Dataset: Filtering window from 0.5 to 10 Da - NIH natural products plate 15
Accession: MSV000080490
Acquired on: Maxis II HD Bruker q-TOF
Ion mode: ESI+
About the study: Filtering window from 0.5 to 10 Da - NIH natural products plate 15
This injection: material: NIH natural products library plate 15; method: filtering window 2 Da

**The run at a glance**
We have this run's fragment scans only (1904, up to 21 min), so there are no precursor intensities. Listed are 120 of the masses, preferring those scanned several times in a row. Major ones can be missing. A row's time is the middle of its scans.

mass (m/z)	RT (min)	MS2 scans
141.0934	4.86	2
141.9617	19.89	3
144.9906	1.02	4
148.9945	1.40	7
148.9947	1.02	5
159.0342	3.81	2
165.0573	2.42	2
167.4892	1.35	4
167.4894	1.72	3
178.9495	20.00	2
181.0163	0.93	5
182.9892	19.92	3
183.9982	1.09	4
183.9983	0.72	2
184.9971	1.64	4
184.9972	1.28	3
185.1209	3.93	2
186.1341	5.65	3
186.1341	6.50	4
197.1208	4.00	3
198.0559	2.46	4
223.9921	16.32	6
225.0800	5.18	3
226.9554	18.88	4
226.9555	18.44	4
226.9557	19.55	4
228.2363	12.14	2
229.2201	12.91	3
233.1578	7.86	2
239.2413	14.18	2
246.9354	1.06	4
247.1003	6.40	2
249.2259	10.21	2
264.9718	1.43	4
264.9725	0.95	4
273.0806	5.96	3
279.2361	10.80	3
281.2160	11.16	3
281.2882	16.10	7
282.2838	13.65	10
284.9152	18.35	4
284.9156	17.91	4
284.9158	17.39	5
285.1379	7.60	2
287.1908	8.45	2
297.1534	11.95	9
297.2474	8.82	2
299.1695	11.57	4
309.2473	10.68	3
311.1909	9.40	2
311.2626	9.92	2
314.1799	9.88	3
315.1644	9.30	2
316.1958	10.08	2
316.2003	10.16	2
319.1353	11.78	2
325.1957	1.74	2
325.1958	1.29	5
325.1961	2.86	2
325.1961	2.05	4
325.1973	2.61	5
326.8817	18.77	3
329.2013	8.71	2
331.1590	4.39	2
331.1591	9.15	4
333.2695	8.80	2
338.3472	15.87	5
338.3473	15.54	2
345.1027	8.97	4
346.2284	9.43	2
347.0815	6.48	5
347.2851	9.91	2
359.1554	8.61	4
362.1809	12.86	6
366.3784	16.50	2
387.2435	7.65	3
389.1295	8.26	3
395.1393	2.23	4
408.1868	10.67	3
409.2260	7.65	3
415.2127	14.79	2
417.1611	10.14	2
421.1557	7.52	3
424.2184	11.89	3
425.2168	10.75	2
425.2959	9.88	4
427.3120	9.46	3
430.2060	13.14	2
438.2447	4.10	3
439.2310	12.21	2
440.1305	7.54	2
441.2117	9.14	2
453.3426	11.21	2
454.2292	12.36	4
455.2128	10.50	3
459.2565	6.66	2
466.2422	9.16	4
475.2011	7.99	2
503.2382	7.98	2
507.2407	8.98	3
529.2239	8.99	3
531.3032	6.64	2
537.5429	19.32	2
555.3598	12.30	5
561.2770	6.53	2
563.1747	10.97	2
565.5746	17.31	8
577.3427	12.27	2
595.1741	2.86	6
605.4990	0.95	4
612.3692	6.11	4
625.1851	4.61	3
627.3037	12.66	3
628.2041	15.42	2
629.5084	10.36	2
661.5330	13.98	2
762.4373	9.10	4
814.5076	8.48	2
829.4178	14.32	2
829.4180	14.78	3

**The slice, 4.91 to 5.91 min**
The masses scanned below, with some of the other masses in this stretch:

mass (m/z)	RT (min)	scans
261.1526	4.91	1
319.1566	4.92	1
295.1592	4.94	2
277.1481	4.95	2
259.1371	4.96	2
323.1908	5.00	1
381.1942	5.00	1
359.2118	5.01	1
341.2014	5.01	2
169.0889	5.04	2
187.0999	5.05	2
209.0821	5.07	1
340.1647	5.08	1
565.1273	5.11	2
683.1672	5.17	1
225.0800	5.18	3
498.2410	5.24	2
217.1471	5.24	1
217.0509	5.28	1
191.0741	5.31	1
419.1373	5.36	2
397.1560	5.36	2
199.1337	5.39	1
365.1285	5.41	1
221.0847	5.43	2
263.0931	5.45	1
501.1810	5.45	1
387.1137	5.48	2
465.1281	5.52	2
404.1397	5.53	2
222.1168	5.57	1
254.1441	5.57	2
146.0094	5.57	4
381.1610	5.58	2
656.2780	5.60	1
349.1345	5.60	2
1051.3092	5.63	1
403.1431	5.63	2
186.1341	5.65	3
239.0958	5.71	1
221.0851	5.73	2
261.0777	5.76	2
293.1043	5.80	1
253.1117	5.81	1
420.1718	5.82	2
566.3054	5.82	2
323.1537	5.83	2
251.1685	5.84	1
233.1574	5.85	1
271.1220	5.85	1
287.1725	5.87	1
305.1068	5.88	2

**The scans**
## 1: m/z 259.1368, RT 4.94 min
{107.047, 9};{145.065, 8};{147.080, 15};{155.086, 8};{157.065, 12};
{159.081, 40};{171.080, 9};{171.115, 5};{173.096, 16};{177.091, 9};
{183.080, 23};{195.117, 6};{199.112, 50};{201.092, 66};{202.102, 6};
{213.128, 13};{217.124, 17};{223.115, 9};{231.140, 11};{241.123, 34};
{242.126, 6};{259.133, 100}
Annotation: Ion formula C16H19O3+; adduct and structure open.
Annotated peaks: m/z 145.065 C10H9O+ | m/z 147.080 C10H11O+ | m/z 155.086 C12H11+ | m/z 157.065 C11H9O+ | m/z 159.081 C11H11O+ | m/z 171.080 C12H11O+ | m/z 173.096 C12H13O+ | m/z 177.091 C11H13O2+ | m/z 183.080 C13H11O+ | m/z 195.117 C15H15+ | m/z 199.112 C14H15O+ | m/z 201.092 C13H13O2+ | m/z 213.128 C15H17O+ | m/z 217.124 C14H17O2+ | m/z 231.140 C15H19O2+ | m/z 241.123 C16H17O2+ | m/z 259.133 C16H19O3+ precursor

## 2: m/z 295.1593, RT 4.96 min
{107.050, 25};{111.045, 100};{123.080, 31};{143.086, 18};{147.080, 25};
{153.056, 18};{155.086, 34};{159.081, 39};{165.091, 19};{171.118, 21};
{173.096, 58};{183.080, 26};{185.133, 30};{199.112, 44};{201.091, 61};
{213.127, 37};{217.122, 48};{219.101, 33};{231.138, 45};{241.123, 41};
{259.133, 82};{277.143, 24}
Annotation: Likely calcium adduct ion: CaC15H27O3+.

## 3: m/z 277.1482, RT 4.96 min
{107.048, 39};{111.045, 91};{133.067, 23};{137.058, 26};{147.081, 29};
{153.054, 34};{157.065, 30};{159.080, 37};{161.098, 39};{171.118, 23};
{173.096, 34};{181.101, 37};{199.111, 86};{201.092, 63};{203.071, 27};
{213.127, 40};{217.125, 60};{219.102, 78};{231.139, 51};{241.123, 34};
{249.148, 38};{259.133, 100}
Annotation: Likely calcium adduct ion: CaC15H25O2+.

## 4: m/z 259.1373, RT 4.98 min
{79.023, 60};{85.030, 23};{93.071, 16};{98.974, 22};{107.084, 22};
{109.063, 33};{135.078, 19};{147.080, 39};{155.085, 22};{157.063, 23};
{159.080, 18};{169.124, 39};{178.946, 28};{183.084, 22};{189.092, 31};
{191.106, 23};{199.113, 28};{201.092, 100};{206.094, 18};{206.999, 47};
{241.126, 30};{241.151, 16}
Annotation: Precursor loses H2O to 241.126. Small ions: 169.124 C10H17O2+, 85.030 C4H5O2+. No confident formula. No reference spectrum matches.

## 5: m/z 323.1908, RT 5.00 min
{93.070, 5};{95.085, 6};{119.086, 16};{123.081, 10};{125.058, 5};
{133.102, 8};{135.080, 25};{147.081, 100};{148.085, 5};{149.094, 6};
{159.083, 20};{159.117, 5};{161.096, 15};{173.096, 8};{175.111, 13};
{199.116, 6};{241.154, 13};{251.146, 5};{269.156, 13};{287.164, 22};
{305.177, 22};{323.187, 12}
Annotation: Precursor loses 3 H2O to 269.156. Small ions: 159.117 C12H15+, 133.102 C10H13+, 119.086 C9H11+, 93.070 C7H9+. Ranked ion formulas (unconfirmed): C15H31O5S+, score 0.30. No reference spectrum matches.

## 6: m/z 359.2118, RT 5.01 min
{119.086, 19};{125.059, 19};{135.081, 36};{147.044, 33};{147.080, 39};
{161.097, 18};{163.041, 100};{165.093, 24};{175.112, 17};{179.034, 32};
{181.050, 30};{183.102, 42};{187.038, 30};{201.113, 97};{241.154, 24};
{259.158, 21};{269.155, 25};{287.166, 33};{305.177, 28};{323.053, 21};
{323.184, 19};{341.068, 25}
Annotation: Precursor loses 3 H2O to 305.177. Small ions: 119.086 C9H11+. No confident formula. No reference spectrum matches.

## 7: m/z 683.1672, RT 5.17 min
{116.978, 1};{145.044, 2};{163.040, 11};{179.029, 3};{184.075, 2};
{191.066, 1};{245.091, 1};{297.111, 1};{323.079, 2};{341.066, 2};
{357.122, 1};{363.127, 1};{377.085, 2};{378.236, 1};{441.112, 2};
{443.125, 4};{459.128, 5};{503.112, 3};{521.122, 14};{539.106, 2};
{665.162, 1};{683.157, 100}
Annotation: Best ion formula, uncertain: C31H32NaO16+. A better scan would help confirm this.
Annotated peaks: m/z 163.040 C9H7O3+ | m/z 323.079 C15H15O8+ | m/z 683.157 C31H32NaO16+ precursor
Structure candidates for C31H32O16 [M+Na]+, most likely first: CC(O)(CC(=O)O)CC(=O)OC1C(OC(=O)C=Cc2ccc(O)c(O)c2)CC(O)(C(=O)O)CC1OC(=O)C=Cc1ccc(O)c(O)c1, p=9% | COC(=O)C1(O)CC(OC(=O)C=Cc2ccc(O)c(O)c2)C(OC(=O)C(C)(O)CC(=O)O)C(OC(=O)C=Cc2ccc(O)c(O)c2)C1, p=8% | CC(O)(CC(=O)O)CC(=O)OC1CC(O)(C(=O)O)CC(OC(=O)C=Cc2ccc(O)c(O)c2)C1OC(=O)C=Cc1ccc(O)c(O)c1, p=4% | other, p=79%

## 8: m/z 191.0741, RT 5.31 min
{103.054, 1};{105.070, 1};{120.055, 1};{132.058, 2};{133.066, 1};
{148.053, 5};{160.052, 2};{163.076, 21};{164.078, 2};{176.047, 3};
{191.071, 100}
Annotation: Ion formula C11H11O3+; adduct and structure open.
Annotated peaks: m/z 103.054 C8H7+ | m/z 105.070 C8H9+ | m/z 133.066 C9H9O+ | m/z 163.076 C10H11O2+ | m/z 191.071 C11H11O3+ precursor

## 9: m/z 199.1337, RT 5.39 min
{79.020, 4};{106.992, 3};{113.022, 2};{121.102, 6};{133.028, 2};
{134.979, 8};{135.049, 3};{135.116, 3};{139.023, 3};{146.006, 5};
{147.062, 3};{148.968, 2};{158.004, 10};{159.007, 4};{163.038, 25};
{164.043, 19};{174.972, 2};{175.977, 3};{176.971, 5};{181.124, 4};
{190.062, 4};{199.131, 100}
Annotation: Precursor loses H2O to 181.124, CH2O2 + H2O to 135.116. Small ions: 121.102 C9H13+. No confident formula. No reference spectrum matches.

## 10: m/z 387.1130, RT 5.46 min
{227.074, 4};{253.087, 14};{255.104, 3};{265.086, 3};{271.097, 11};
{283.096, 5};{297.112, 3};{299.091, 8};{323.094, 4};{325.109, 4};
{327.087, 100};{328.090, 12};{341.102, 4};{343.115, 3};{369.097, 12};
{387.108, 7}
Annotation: [M+H]+ of C20H18O8, probably COc1cc(C2=CC(=O)OC2CC(=O)O)c(OC)c(O)c1-c1ccc(O)cc1.
Annotated peaks: m/z 253.087 C16H13O3+ | m/z 271.097 C16H15O4+ | m/z 283.096 C17H15O4+ | m/z 299.091 C17H15O5+ | m/z 323.094 C19H15O5+ | m/z 325.109 C19H17O5+ | m/z 327.087 C18H15O6+ (piece *C1OC(=O)C=C1c1cc(OC)c(-c2ccc(O)cc2)c(O)c1OC) | m/z 341.102 C19H17O6+ | m/z 369.097 C20H17O7+ | m/z 387.108 C20H19O8+ precursor
Structure candidates for C20H18O8 [M+H]+, most likely first: COc1cc(C2=CC(=O)OC2CC(=O)O)c(OC)c(O)c1-c1ccc(O)cc1, p=84% | Terphenolide, COc1cc(-c2ccc(O)cc2)c(OC)c(O)c1C1=CC(=O)OC1CC(=O)O, p=7% | other, p=9%

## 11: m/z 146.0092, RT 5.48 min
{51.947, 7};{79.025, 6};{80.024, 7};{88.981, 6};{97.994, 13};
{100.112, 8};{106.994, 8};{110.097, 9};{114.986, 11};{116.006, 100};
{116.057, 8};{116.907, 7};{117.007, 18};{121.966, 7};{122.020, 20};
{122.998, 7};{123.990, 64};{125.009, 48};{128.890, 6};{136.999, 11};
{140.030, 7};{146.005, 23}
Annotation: No confident formula. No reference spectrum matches.

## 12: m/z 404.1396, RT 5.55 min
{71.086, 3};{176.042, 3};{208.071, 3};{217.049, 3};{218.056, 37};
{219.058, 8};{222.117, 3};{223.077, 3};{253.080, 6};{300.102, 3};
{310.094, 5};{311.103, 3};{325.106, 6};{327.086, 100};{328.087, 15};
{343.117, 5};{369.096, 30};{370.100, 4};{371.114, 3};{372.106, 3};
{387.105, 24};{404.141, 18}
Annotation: Comes out with scan 10, and the two masses fit one molecule, C20H18O8, as [M+H]+ there and [M+NH4]+ here. Tentatively COc1cc(C2=CC(=O)OC2CC(=O)O)c(OC)c(O)c1-c1ccc(O)cc1 (C20H18O8, [M+NH4]+).
Annotated peaks: m/z 310.094 C14H16NO7+ | m/z 325.106 C19H17O5+ | m/z 327.086 C18H15O6+ | m/z 343.117 C19H19O6+ | m/z 369.096 C20H17O7+ | m/z 387.105 C20H19O8+
Structure candidates for C20H18O8 [M+NH4]+, most likely first: COc1cc(C2=CC(=O)OC2CC(=O)O)c(OC)c(O)c1-c1ccc(O)cc1, p=51% | Terphenolide, COc1cc(-c2ccc(O)cc2)c(OC)c(O)c1C1=CC(=O)OC1CC(=O)O, p=15% | Diferulic acid, COc1cc(C=CC(=O)O)cc(-c2cc(C=CC(=O)O)cc(OC)c2O)c1O, p=4% | other, p=30%

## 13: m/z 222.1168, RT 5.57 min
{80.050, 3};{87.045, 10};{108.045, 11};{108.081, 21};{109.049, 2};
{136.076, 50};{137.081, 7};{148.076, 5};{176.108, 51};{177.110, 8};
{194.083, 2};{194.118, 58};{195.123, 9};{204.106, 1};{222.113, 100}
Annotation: Small ions: 87.045 C4H7O2+. No confident formula. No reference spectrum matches.

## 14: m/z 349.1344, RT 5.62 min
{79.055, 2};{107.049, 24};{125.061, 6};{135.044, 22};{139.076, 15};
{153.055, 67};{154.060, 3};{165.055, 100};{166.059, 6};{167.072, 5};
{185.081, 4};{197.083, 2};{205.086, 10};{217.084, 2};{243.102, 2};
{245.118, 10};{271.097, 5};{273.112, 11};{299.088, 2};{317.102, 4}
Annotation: Small ions: 125.061 C7H9O2+. Ranked ion formulas (unconfirmed): C16H21N4O3S+, score 0.48. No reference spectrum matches.

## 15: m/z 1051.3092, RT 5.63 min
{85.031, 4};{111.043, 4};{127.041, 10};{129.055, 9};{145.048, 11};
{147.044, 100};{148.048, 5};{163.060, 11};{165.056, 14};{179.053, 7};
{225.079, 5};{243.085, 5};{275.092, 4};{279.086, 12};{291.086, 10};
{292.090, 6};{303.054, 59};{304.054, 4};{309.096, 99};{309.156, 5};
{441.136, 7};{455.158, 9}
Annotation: Ion C47H55O27+, likely [M+H]+ of C47H54O27; structure open. Class: Flavonoids.
Annotated peaks: m/z 127.041 C6H7O3+ | m/z 129.055 C6H9O3+ | m/z 147.044 C9H7O2+ | m/z 163.060 C6H11O5+ | m/z 165.056 C9H9O3+ | m/z 243.085 C11H15O6+ | m/z 279.086 C14H15O6+ | m/z 291.086 C15H15O6+ | m/z 309.096 C15H17O7+ | m/z 309.156 C13H25O8+ | m/z 441.136 C27H21O6+
Structure candidates for C47H54O27 [M+H]+, most likely first: Camelliquercetiside A, CC1OC(OCC2OC(Oc3c(-c4ccc(O)c(O)c4)oc4cc(O)cc(O)c4c3=O)C(OC(=O)C=Cc3ccc(O)cc3)C(OC3OCC(O)C(O)C3O)C2O)C(O)C(OC2OC(CO)C(O)C(O)C2O)C1O, p=11% | other, p=89%

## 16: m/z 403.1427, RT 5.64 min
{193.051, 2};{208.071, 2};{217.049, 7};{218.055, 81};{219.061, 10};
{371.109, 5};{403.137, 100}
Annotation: Tentatively COC(=O)c1c(C)cc(O)c(C)c1OC1C(=O)C(C)=C(O)C(O)C1(C)OC (C19H24O8, [M+Na]+).
Annotated peaks: m/z 371.109 C18H20NaO7+ | m/z 403.137 C19H24NaO8+ precursor
Structure candidates for C19H24O8 [M+Na]+, most likely first: COC(=O)c1c(C)cc(O)c(C)c1OC1C(=O)C(C)=C(O)C(O)C1(C)OC, p=50% | COC(=O)c1c(C)cc(OC2=C(C)C(=O)C(O)C(C)(OC)C2O)c(C)c1O, p=37% | other, p=13%

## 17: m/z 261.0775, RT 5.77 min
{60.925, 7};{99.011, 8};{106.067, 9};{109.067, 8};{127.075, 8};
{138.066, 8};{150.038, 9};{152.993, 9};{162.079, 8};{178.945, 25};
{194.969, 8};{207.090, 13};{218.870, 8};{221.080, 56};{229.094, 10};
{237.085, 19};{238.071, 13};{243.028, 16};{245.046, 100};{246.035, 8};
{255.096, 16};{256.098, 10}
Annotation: Best ion formula, uncertain: C14H13O5+.
Annotated peaks: m/z 245.046 C13H9O5+

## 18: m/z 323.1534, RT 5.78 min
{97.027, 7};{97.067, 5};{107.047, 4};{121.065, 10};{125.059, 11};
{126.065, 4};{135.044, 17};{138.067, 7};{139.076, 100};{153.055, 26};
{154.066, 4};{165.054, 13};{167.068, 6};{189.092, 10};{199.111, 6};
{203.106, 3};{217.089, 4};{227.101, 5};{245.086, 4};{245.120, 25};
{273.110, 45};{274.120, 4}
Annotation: Tentatively COC1(C)C(O)C(=O)C(C)=C(Oc2cc(C)cc(O)c2C)C1O or a related isomer (C17H22O6, [M+H]+). A better scan would help confirm this.
Annotated peaks: m/z 121.065 C8H9O+ | m/z 125.059 C7H9O2+ | m/z 135.044 C8H7O2+ | m/z 139.076 C8H11O2+ | m/z 153.055 C8H9O3+ | m/z 189.092 C12H13O2+ | m/z 199.111 C14H15O+ | m/z 245.120 C15H17O3+
Structure candidates for C17H22O6 [M+H]+, most likely first: COC1(C)C(O)C(=O)C(C)=C(Oc2cc(C)cc(O)c2C)C1O, p=39% | Aculeatusquinone C, COC1(C)C(O)C(O)=C(C)C(=O)C1Oc1cc(C)cc(O)c1C, p=13% | other, p=48%

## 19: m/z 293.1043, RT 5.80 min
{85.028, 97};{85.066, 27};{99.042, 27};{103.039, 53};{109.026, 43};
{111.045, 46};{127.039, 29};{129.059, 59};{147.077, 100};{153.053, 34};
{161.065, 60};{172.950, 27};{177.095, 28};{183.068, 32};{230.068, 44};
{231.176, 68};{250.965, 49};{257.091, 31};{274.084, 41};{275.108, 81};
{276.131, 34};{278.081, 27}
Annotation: Small ions: 103.039 C4H7O3+, 85.028 C4H5O2+. No confident formula. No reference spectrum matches.

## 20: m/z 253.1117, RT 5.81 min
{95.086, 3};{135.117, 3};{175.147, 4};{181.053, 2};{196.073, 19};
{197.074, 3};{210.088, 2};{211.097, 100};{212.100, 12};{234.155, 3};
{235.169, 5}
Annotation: Ranked ion formulas (unconfirmed): C14H13N4O+, score 0.11. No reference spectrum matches.

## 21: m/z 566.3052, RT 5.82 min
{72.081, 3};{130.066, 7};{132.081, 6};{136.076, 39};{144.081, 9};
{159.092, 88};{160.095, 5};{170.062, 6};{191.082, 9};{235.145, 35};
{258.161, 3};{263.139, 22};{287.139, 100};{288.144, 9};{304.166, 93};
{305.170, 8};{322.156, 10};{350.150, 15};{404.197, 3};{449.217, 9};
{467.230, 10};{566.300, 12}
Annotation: Ion C30H40N5O6+, likely [M+H]+ of C30H39N5O6; structure open.
Annotated peaks: m/z 130.066 C9H8N+ | m/z 132.081 C9H10N+ | m/z 136.076 C8H10NO+ | m/z 144.081 C10H10N+ | m/z 159.092 C10H11N2+ | m/z 170.062 C11H8NO+ | m/z 191.082 C10H11N2O2+ | m/z 235.145 C13H19N2O2+ | m/z 263.139 C14H19N2O3+ | m/z 287.139 C16H19N2O3+ | m/z 304.166 C16H22N3O3+ | m/z 322.156 C19H20N3O2+ | m/z 350.150 C20H20N3O3+ | m/z 449.217 C25H29N4O4+ | m/z 467.230 C25H31N4O5+ | m/z 566.300 C30H40N5O6+ precursor
Structure candidates for C30H39N5O6 [M+H]+, most likely first: CC(C)C(N)C(=O)NC(Cc1ccc(O)cc1)C(=O)NC(Cc1c[nH]c2ccccc12)C(=O)NC(C(=O)O)C(C)C (in silico), p=19% | other, p=81%

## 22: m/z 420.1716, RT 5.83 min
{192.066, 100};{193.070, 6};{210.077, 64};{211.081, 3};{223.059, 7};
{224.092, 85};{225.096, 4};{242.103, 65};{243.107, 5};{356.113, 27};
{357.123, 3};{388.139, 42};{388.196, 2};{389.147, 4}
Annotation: Ion C21H26NO8+, likely [M+H]+ of C21H25NO8; structure open. Class: Benzene and substituted derivatives.
Annotated peaks: m/z 192.066 C10H10NO3+ | m/z 210.077 C10H12NO4+ | m/z 223.059 C11H11O5+ | m/z 224.092 C11H14NO4+ | m/z 242.103 C11H16NO5+ | m/z 356.113 C19H18NO6+ | m/z 388.139 C20H22NO7+
Structure candidates for C21H25NO8 [M+H]+, most likely first: COC(=O)C1=C(C)N=C(C)C(C(=O)OC)C1c1cc(C(=O)OC)c(OC)cc1OC, p=11% | other, p=89%

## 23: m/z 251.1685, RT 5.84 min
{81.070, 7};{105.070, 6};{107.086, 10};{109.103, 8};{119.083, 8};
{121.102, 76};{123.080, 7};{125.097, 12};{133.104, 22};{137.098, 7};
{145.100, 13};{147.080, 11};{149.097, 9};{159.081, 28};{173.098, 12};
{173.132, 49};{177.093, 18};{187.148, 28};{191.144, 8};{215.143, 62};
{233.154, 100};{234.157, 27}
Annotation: No confident formula. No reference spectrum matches.

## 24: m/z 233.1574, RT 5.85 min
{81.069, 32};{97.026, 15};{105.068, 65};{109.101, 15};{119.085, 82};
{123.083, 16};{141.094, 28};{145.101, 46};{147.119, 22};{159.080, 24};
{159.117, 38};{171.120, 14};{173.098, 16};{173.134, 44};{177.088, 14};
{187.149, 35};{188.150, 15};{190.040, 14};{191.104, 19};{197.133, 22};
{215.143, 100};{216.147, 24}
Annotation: No confident formula. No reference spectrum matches.

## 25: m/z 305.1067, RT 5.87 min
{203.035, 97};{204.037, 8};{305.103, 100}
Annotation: Best ion formula, uncertain: C16H17O6+.
Annotated peaks: m/z 203.035 C11H7O4+ | m/z 305.103 C16H17O6+ precursor

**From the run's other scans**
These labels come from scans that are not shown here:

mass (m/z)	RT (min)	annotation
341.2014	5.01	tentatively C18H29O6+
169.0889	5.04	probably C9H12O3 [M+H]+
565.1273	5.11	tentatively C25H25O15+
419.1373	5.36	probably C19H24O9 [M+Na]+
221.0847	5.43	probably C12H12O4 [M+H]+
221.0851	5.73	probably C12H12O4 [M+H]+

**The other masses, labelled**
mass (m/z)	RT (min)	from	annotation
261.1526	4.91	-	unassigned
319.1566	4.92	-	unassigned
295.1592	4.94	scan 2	probably a calcium adduct ion
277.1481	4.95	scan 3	probably a calcium adduct ion
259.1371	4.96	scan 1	C16H19O3+
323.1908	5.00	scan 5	unassigned
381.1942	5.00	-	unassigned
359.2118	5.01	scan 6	unassigned
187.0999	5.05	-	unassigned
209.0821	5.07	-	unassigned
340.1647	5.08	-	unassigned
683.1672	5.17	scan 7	tentatively C31H32NaO16+
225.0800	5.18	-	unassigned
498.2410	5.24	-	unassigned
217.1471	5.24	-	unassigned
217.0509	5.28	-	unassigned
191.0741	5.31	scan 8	C11H11O3+
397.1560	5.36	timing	probably [M+H]+ of the molecule that gives 419.1373 (C19H24O9)
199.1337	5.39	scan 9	unassigned
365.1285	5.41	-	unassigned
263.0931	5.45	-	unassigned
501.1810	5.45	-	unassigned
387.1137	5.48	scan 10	likely COc1cc(C2=CC(=O)OC2CC(=O)O)c(OC)c(O)c1-c1ccc(O)cc1, C20H18O8 [M+H]+
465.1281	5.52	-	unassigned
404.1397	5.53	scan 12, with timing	probably [M+NH4]+ of the molecule that gives 387.1137 (C20H18O8)
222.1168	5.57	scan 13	unassigned
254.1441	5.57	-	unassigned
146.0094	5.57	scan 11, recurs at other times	unassigned (perhaps background, or a peak's tail)
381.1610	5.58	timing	probably [M+H]+ of the molecule that gives 403.1431 (C19H24O8)
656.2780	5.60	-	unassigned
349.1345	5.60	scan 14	unassigned
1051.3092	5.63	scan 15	probably C47H54O27 [M+H]+
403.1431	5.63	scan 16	tentatively COC(=O)c1c(C)cc(O)c(C)c1OC1C(=O)C(C)=C(O)C(O)C1(C)OC, C19H24O8 [M+Na]+
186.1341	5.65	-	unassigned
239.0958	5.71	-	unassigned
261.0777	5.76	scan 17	tentatively C14H13O5+
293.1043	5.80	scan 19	unassigned
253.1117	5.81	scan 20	unassigned
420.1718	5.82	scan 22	probably C21H25NO8 [M+H]+
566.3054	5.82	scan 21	probably C30H39N5O6 [M+H]+
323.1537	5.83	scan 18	tentatively COC1(C)C(O)C(=O)C(C)=C(Oc2cc(C)cc(O)c2C)C1O or an isomer, C17H22O6 [M+H]+
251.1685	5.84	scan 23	unassigned
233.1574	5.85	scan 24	unassigned
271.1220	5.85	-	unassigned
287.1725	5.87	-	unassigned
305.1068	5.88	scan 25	tentatively C16H17O6+

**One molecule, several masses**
- At 5.36 min, 2 masses probably come from one molecule, C19H24O9: 419.1373 [M+Na]+ and 397.1560 [M+H]+.
- At 5.48 min, 2 masses probably come from one molecule, likely COc1cc(C2=CC(=O)OC2CC(=O)O)c(OC)c(O)c1-c1ccc(O)cc1 (C20H18O8): 387.1137 [M+H]+ and 404.1397 [M+NH4]+.
- At 5.63 min, 2 masses probably come from one molecule, tentatively COC(=O)c1c(C)cc(O)c(C)c1OC1C(=O)C(C)=C(O)C(O)C1(C)OC (C19H24O8): 403.1431 [M+Na]+ and 381.1610 [M+H]+.